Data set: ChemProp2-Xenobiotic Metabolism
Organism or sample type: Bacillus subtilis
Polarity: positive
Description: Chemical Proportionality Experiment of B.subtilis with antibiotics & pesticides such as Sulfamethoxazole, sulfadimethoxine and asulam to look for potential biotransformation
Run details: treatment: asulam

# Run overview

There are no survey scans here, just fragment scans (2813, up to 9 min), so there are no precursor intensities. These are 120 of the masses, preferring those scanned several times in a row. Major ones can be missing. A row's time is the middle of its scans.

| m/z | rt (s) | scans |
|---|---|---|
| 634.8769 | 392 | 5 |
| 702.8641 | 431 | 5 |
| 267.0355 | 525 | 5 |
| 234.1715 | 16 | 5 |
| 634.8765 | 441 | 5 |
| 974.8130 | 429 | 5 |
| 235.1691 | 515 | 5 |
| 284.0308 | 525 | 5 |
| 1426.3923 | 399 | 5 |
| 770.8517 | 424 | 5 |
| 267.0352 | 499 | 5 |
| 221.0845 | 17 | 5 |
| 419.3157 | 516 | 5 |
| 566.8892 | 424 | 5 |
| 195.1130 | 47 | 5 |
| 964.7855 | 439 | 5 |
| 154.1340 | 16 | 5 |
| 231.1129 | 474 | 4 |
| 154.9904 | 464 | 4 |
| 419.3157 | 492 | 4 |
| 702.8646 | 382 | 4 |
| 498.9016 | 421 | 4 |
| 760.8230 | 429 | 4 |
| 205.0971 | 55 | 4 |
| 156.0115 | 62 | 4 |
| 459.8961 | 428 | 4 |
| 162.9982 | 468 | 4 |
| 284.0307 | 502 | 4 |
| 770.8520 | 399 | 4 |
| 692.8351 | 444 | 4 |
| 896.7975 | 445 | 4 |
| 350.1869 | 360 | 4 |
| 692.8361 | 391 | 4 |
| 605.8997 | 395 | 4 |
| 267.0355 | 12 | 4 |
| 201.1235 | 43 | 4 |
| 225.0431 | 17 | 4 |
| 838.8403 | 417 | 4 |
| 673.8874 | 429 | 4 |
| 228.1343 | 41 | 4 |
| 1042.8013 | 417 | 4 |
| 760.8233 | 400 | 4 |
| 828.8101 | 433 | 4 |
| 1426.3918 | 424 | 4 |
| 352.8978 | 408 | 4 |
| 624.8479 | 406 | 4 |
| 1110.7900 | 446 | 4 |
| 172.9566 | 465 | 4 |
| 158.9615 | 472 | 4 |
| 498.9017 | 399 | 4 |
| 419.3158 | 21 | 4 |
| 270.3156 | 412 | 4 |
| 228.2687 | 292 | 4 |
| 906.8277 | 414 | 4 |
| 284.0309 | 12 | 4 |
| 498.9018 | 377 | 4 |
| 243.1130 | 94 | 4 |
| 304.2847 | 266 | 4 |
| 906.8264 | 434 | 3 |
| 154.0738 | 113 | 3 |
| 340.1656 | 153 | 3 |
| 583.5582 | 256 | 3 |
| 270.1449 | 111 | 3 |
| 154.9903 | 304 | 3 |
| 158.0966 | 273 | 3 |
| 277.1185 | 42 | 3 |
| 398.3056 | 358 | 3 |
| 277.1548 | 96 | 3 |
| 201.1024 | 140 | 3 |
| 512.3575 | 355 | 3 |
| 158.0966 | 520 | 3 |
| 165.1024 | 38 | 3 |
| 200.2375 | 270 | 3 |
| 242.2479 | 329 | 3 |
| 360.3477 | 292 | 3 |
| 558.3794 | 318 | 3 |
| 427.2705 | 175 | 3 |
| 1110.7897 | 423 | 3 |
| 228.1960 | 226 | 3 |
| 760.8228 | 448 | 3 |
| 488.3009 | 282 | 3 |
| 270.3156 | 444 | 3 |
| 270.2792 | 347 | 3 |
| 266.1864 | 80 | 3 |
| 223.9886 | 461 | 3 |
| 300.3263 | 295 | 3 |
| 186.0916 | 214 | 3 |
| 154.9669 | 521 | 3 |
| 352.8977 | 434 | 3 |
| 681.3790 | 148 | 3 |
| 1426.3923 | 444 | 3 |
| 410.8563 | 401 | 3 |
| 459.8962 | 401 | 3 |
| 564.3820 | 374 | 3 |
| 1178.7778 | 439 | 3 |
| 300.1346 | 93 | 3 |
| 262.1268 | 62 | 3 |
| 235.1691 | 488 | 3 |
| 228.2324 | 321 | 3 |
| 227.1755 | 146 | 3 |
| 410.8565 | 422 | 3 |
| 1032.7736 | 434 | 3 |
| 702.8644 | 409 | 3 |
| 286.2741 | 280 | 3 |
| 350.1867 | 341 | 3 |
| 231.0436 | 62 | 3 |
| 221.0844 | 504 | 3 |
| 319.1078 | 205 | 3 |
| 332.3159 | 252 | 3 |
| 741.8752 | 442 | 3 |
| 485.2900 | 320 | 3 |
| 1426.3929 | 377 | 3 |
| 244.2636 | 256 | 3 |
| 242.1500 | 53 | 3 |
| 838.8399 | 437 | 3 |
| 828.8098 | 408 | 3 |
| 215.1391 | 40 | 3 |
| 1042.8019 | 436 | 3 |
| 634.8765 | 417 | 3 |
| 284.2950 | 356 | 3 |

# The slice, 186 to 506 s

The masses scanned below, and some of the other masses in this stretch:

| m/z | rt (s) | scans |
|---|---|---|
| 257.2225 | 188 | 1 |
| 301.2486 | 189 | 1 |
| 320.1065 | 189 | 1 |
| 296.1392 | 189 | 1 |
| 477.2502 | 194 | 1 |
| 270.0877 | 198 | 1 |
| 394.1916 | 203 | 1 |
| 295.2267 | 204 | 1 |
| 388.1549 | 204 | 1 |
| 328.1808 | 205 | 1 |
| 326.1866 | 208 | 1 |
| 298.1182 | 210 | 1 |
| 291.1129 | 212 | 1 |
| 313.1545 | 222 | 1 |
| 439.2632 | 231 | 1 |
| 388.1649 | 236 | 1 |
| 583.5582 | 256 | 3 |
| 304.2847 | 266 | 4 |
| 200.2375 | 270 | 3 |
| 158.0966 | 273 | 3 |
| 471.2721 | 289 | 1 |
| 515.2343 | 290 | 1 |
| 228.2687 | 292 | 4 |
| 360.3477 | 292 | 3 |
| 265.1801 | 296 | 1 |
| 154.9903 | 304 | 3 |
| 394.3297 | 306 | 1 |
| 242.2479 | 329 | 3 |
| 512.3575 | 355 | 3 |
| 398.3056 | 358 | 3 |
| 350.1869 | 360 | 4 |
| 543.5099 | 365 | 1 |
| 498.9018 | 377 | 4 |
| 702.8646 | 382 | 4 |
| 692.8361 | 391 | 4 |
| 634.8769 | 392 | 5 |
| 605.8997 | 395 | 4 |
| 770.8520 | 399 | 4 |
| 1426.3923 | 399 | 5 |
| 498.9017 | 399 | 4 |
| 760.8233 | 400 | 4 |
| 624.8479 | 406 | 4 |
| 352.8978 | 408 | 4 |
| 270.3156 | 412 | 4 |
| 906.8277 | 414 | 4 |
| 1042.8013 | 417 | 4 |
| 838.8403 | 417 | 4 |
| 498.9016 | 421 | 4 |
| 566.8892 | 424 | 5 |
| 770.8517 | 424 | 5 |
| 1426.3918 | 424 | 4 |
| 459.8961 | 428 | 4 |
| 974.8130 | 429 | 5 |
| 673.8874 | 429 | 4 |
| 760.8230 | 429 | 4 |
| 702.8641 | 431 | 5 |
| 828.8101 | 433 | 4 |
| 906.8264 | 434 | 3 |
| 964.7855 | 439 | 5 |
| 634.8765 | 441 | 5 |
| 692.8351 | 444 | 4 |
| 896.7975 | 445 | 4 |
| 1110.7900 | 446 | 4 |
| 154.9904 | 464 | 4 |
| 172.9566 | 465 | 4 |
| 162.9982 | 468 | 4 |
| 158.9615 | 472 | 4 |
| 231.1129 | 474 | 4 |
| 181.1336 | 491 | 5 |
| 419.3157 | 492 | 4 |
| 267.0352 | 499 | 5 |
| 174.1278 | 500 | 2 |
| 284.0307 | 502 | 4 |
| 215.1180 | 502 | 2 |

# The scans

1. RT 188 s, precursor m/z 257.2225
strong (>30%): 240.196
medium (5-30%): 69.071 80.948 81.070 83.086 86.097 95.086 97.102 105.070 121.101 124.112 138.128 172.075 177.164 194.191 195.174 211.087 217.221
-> Ion C14H29N2O2+, likely [M+H]+ of C14H28N2O2; structure open.
Fragment ions:
- 240.196 = C14H26NO2+ (loss of NH3)
- 195.174 = C13H23O+ (loss of CH6N2O)
- 194.191 = C13H24N+ (loss of CH5NO2)
- 177.164 = C13H21+
- 138.128 = C9H16N+ (loss of C5H13NO2)
- 124.112 = C8H14N+ (loss of C6H15NO2)
- 121.101 = C9H13+
- 105.070 = C8H9+
- 97.102 = C7H13+ (loss of C7H16N2O2)
- 95.086 = C7H11+ (loss of C7H18N2O2)
- 86.097 = C5H12N+ (loss of C9H17NO2)
- 83.086 = C6H11+ (loss of C8H18N2O2)
- 81.070 = C6H9+ (loss of C8H20N2O2)
- 69.071 = C5H9+ (loss of C9H20N2O2)
Chance of each structure:
- 44% tetradecanediamide, NC(=O)CCCCCCCCCCCCC(N)=O as [M+H]+
- 7% 13-cyanotridecanoic acid, N#CCCCCCCCCCCCCC(=O)O as [M+NH4]+
- 49% something else

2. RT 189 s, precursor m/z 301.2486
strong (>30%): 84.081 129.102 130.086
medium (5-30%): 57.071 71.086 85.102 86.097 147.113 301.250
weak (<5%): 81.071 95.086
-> [M+H]+, C16H32N2O3, CCCCCCCCCC(=O)NC(CCCCN)C(=O)O, Lys-C10:0 [level 2] The isomer C10:0 N-Acyl Lysine (CCCCCCCCCC(=O)NCCCCC(N)C(=O)O) fits about as well.
Fragment ions:
- 301.250 = C16H33N2O3+ precursor
- 147.113 = C6H15N2O2+ (loss of C10H18O)
- 130.086 = C6H12NO2+ (loss of C10H21NO)
- 129.102 = C6H13N2O+ (loss of C10H20O2)
- 95.086 = C7H11+
- 85.102 = C6H13+
- 84.081 = C5H10N+
- 81.071 = C6H9+
- 71.086 = C5H11+
- 57.071 = C4H9+

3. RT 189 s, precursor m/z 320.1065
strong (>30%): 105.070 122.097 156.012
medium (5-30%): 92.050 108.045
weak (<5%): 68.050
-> Ion C15H18N3O3S+, likely [M+H]+ of C15H17N3O3S; structure open.
Fragment ions:
- 156.012 = C6H6NO2S+ (loss of C9H12N2O)
- 122.097 = C8H12N+ (loss of C7H6N2O3S)
- 108.045 = C6H6NO+
- 105.070 = C8H9+
- 92.050 = C6H6N+
- 68.050 = C4H6N+
Chance of each structure for C15H17N3O3S [M+H]+:
- 23% Nc1ccc(S(=O)(=O)NC(=O)NCCc2ccccc2)cc1 (in silico)
- 77% something else

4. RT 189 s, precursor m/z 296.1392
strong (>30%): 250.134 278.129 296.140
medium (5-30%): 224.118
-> Ion C17H18N3O2+, likely [M+H]+ of C17H17N3O2; structure open.
Fragment ions:
- 296.140 = C17H18N3O2+ precursor
- 278.129 = C17H16N3O+ (loss of H2O)
- 250.134 = C16H16N3+ (loss of CH2O2)
- 224.118 = C14H14N3+ (loss of C3H4O2)

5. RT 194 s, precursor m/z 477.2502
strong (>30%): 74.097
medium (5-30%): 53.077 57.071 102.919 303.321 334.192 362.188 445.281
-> Best ion formula, uncertain: C27H33N4O4+.
Fragment ions:
- 362.188 = C22H24N3O2+ (loss of C5H9NO2)
- 334.192 = C21H24N3O+ (loss of C6H9NO3)
- 74.097 = C4H12N+
- 57.071 = C4H9+

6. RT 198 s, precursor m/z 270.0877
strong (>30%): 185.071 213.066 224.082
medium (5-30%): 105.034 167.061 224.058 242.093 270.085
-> Ion C14H12N3O3+, likely [M+H]+ of C14H11N3O3; structure open. Likely class: Carboxylic acids and derivatives.
Fragment ions:
- 270.085 = C14H12N3O3+ precursor
- 242.093 = C13H12N3O2+ (loss of CO)
- 224.082 = C13H10N3O+ (loss of CH2O2)
- 213.066 = C12H9N2O2+ (loss of C2H3NO)
- 185.071 = C11H9N2O+ (loss of C3H3NO2)
- 167.061 = C11H7N2+ (loss of C3H5NO3)
- 105.034 = C7H5O+ (loss of C7H7N3O2)
Chance of each structure for C14H11N3O3 [M+H]+:
- 13% O=C(O)CNC(=O)c1nccc2c1[nH]c1ccccc12 (in silico)
- 7% O=C(O)CNC(=O)c1cc2c(cn1)[nH]c1ccccc12 (in silico)
- 80% something else

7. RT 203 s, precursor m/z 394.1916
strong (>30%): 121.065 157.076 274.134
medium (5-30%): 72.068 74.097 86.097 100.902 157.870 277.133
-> Best ion formula, uncertain: C26H24N3O+.
Fragment ions:
- 274.134 = C18H16N3+ (loss of C8H8O)
- 157.076 = C10H9N2+
- 121.065 = C8H9O+
- 86.097 = C5H12N+
- 74.097 = C4H12N+

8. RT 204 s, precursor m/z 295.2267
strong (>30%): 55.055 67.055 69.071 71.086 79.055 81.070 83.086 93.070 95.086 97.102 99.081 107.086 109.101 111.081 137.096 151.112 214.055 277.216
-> Lipid FA 18:3;O (C18H30O3, [M+H]+), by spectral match.
Fragment ions:
- 277.216 = C18H29O2+ (loss of H2O)
- 151.112 = C10H15O+ (loss of C8H16O2)
- 137.096 = C9H13O+ (loss of C9H18O2)
- 109.101 = C8H13+ (loss of C10H18O3)
- 107.086 = C8H11+ (loss of C10H20O3)
- 99.081 = C6H11O+ (loss of C12H20O2)
- 97.102 = C7H13+ (loss of C11H18O3)
- 95.086 = C7H11+
- 93.070 = C7H9+
- 83.086 = C6H11+
- 81.070 = C6H9+
- 79.055 = C6H7+
- 71.086 = C5H11+
- 69.071 = C5H9+
- 67.055 = C5H7+
- 55.055 = C4H7+

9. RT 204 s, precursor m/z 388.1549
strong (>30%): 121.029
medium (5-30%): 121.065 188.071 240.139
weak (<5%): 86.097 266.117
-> Best ion formula, uncertain: C24H22NO4+.
Fragment ions:
- 266.117 = C17H16NO2+ (loss of C7H6O2)
- 240.139 = C16H18NO+ (loss of C8H4O3)
- 188.071 = C11H10NO2+
- 121.065 = C8H9O+
- 121.029 = C7H5O2+
- 86.097 = C5H12N+

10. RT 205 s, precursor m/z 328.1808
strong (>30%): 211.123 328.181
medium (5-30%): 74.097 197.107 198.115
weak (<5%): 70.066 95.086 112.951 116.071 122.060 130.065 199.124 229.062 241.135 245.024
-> Precursor ion composition C22H22N3+; no structure assigned.
Fragment ions:
- 328.181 = C22H22N3+ precursor
- 211.123 = C14H15N2+ (loss of C8H7N)
- 199.124 = C13H15N2+ (loss of C9H7N)
- 198.115 = C13H14N2+•
- 197.107 = C13H13N2+ (loss of C9H9N)
- 130.065 = C9H8N+ (loss of C13H14N2)
- 95.086 = C7H11+
- 74.097 = C4H12N+
- 70.066 = C4H8N+

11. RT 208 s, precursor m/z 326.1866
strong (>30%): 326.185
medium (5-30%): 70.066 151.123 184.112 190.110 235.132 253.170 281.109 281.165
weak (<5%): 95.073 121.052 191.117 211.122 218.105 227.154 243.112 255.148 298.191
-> Best ion formula, uncertain: C19H24N3O2+.
Fragment ions:
- 326.185 = C19H24N3O2+ precursor
- 298.191 = C18H24N3O+ (loss of CO)
- 281.165 = C18H21N2O+ (loss of CH3NO)
- 253.170 = C17H21N2+ (loss of C2H3NO2)
- 235.132 = C12H17N3O2+•
- 227.154 = C15H19N2+ (loss of C4H5NO2)
- 218.105 = C12H14N2O2+•
- 190.110 = C11H14N2O+•
- 184.112 = C13H14N+ (loss of C6H10N2O2)
- 151.123 = C9H15N2+ (loss of C10H9NO2)
- 121.052 = C7H7NO+•
- 70.066 = C4H8N+

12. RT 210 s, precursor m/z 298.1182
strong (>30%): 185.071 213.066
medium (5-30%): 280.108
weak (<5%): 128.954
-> Ion C16H16N3O3+, likely [M+H]+ of C16H15N3O3; structure open.
Fragment ions:
- 280.108 = C16H14N3O2+ (loss of H2O)
- 213.066 = C12H9N2O2+ (loss of C4H7NO)
- 185.071 = C11H9N2O+ (loss of C5H7NO2)
Chance of each structure for C16H15N3O3 [M+H]+:
- 17% O=C(O)CCCNC(=O)c1cc2c(cn1)[nH]c1ccccc12 (in silico)
- 83% something else

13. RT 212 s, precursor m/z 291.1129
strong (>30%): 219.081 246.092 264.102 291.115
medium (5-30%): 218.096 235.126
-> Best ion formula, uncertain: C18H15N2O2+.
Fragment ions:
- 291.115 = C18H15N2O2+ precursor
- 264.102 = C17H14NO2+ (loss of HCN)
- 246.092 = C17H12NO+ (loss of CH3NO)
- 219.081 = C16H11O+ (loss of C2H4N2O)
- 218.096 = C16H12N+ (loss of C2H3NO2)

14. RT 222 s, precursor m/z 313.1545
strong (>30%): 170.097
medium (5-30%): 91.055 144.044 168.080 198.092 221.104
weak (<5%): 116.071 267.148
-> Ion C18H21N2O3+, likely [M+H]+ of C18H20N2O3; structure open.
Fragment ions:
- 198.092 = C13H12NO+ (loss of C5H9NO2)
- 170.097 = C12H12N+ (loss of C6H9NO3)
- 168.080 = C12H10N+ (loss of C6H11NO3)
- 144.044 = C9H6NO+ (loss of C9H15NO2)
- 116.071 = C5H10NO2+ (loss of C13H11NO)
- 91.055 = C7H7+

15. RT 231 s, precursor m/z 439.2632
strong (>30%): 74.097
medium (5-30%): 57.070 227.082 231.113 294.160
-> By mass alone: 74.097 C4H12N+, 57.070 C4H9+.

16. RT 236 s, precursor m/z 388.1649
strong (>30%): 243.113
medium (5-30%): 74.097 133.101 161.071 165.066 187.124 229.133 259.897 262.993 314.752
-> Best ion formula, uncertain: C23H22N3O3+.
Fragment ions:
- 243.113 = C14H15N2O2+ (loss of C9H7NO)
- 187.124 = C12H15N2+
- 165.066 = C8H9N2O2+
- 161.071 = C9H9N2O+
- 133.101 = C10H13+
- 74.097 = C4H12N+

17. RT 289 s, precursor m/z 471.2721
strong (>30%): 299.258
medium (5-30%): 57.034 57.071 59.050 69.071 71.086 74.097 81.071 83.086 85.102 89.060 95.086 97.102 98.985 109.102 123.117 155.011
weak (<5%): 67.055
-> [M+H]+ of LPG 15:0, C21H43O9P.
Fragment ions:
- 299.258 = C18H35O3+ (loss of C3H9O6P)
- 155.011 = C3H8O5P+
- 123.117 = C9H15+
- 109.102 = C8H13+
- 98.985 = H4O4P+
- 97.102 = C7H13+
- 95.086 = C7H11+
- 89.060 = C4H9O2+
- 85.102 = C6H13+
- 83.086 = C6H11+
- 81.071 = C6H9+
- 71.086 = C5H11+
- 69.071 = C5H9+
- 67.055 = C5H7+
- 59.050 = C3H7O+
- 57.071 = C4H9+
- 57.034 = C3H5O+

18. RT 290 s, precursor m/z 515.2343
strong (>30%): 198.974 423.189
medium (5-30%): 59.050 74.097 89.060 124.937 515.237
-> Elutes with scan 17, and the two masses fit one molecule, C21H43O9P, as [M+H]+ there and [M+2Na-H]+ here. Without that clue: By mass alone: 89.060 C4H9O2+, 74.097 C4H12N+.

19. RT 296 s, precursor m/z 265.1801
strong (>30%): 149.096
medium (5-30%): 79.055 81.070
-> Ion C16H25O3+, likely [M+H]+ of C16H24O3; structure open.
Fragment ions:
- 149.096 = C10H13O+ (loss of C6H12O2)
- 81.070 = C6H9+ (loss of C10H16O3)
- 79.055 = C6H7+ (loss of C10H18O3)

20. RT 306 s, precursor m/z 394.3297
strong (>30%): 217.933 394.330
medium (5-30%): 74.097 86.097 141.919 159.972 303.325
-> Composition C22H45NNaO3+; not identified further. Another ion of the same compound would help confirm this.

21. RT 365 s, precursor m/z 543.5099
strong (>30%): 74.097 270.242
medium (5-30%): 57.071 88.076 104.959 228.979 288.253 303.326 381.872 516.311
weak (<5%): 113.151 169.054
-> Ion C32H67N2O4+, likely [M+NH4]+ of C32H63NO4; structure open.

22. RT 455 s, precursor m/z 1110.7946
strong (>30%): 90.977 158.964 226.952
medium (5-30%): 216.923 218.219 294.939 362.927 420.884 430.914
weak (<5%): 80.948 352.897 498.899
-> Reads as salt cluster ion.

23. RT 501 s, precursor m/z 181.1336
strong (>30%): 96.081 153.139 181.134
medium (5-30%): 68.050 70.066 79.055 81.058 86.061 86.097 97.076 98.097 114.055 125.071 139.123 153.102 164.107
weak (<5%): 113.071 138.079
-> Composition C10H17N2O+; not identified further. Likely class: Carboxylic acids and derivatives.
Fragment ions:
- 181.134 = C10H17N2O+ precursor
- 164.107 = C10H14NO+ (loss of NH3)
- 153.139 = C9H17N2+ (loss of CO)
- 153.102 = C8H13N2O+ (loss of C2H4)
- 139.123 = C8H15N2+ (loss of C2H2O)
- 125.071 = C6H9N2O+ (loss of C4H8)
- 113.071 = C5H9N2O+ (loss of C5H8)
- 98.097 = C6H12N+ (loss of C4H5NO)
- 97.076 = C5H9N2+ (loss of C5H8O)
- 96.081 = C6H10N+ (loss of C4H7NO)
- 86.097 = C5H12N+ (loss of C5H5NO)
- 86.061 = C4H8NO+ (loss of C6H9N)
- 79.055 = C6H7+ (loss of C4H10N2O)
- 70.066 = C4H8N+ (loss of C6H9NO)
- 68.050 = C4H6N+ (loss of C6H11NO)

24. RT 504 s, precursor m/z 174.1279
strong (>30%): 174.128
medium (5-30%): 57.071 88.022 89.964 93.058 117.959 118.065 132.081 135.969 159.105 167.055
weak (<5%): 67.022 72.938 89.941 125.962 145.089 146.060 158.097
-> Composition C12H16N+; not identified further.
Fragment ions:
- 174.128 = C12H16N+ precursor
- 159.105 = C11H13N+•
- 158.097 = C11H12N+ (loss of CH4)
- 145.089 = C10H11N+•
- 132.081 = C9H10N+ (loss of C3H6)
- 118.065 = C8H8N+ (loss of C4H8)
- 93.058 = C6H7N+•
- 57.071 = C4H9+ (loss of C8H7N)
Chance of each structure for C12H15N [M+H]+:
- 24% 2,2,4-Trimethyl-1,2-dihydroquinoline, CC1=CC(C)(C)Nc2ccccc21
- 14% 3-tert-butyl-1H-indole, CC(C)(C)c1c[nH]c2ccccc12
- 5% 3-(2-methylpropyl)-1H-indole, CC(C)Cc1c[nH]c2ccccc12
- 57% something else

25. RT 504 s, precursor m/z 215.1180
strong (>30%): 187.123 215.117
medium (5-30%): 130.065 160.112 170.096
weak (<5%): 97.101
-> Composition C13H15N2O+; not identified further.
Fragment ions:
- 215.117 = C13H15N2O+ precursor
- 187.123 = C12H15N2+ (loss of CO)
- 170.096 = C12H12N+ (loss of CH3NO)
- 160.112 = C11H14N+ (loss of C2HNO)
- 130.065 = C9H8N+ (loss of C4H7NO)

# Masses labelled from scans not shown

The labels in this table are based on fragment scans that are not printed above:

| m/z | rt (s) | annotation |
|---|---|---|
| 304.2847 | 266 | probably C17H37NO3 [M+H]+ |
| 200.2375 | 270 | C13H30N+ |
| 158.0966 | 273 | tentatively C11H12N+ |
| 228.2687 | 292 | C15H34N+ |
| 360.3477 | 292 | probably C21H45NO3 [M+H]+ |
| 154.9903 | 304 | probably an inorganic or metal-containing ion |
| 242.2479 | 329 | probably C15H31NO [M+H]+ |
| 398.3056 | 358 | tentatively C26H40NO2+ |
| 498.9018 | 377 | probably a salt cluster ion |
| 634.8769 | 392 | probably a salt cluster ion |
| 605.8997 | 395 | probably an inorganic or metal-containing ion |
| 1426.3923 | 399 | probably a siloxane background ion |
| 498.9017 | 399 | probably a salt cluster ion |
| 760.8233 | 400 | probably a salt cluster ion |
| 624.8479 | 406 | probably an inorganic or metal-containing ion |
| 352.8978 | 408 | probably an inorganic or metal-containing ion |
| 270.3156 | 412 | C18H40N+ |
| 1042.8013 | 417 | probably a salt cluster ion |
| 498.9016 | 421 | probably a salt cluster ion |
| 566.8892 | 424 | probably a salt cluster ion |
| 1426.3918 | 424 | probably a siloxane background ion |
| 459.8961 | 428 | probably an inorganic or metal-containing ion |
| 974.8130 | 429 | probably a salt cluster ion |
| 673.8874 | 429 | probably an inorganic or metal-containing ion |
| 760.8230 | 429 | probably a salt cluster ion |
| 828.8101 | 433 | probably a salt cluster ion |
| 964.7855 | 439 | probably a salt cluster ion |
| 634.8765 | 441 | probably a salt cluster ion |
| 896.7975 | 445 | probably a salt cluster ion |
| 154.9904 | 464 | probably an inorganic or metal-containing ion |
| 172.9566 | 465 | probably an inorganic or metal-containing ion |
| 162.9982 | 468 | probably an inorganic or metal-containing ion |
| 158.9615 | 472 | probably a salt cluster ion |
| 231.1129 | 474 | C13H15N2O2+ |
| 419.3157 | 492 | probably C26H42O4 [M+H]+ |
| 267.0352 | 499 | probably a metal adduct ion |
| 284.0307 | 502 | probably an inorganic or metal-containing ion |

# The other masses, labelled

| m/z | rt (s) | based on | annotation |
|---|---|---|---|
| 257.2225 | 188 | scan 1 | probably C14H28N2O2 [M+H]+ |
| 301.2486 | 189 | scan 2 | putatively Lys-C10:0 or an isomer, C16H32N2O3 [M+H]+ |
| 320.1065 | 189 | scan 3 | probably C15H17N3O3S [M+H]+ |
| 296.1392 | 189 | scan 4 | probably C17H17N3O2 [M+H]+ |
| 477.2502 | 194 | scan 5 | tentatively C27H33N4O4+ |
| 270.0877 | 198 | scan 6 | probably C14H11N3O3 [M+H]+ |
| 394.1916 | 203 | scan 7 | tentatively C26H24N3O+ |
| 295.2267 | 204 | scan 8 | putatively FA 18:3;O, C18H30O3 [M+H]+ |
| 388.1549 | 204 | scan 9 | tentatively C24H22NO4+ |
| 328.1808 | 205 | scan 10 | C22H22N3+ |
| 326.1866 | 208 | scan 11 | tentatively C19H24N3O2+ |
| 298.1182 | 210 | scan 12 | probably C16H15N3O3 [M+H]+ |
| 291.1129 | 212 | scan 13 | tentatively C18H15N2O2+ |
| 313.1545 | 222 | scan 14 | probably C18H20N2O3 [M+H]+ |
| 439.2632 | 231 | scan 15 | unlabelled |
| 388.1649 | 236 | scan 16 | tentatively C23H22N3O3+ |
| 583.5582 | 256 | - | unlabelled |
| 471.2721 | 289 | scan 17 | LPG 15:0, C21H43O9P [M+H]+ |
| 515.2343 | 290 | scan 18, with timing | probably [M+2Na-H]+ of the molecule that gives 471.2721 (LPG 15:0) |
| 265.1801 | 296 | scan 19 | probably C16H24O3 [M+H]+ |
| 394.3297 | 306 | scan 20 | probably C22H45NNaO3+ |
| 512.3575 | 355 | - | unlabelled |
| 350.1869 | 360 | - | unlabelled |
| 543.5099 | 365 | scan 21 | probably C32H63NO4 [M+NH4]+ |
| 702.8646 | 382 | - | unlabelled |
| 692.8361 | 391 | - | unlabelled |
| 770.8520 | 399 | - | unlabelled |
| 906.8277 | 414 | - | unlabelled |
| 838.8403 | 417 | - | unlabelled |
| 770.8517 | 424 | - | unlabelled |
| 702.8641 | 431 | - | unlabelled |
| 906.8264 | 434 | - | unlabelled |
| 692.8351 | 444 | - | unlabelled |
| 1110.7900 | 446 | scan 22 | probably a salt cluster ion |
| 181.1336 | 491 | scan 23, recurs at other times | C10H17N2O+ (perhaps background, or a peak's tail) |
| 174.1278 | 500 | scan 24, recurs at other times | C12H16N+ (perhaps background, or a peak's tail) |
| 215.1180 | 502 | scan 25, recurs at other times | C13H15N2O+ (perhaps background, or a peak's tail) |

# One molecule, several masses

- At 289 s, 2 masses probably come from one molecule, LPG 15:0 (C21H43O9P): 471.2721 [M+H]+ and 515.2343 [M+2Na-H]+.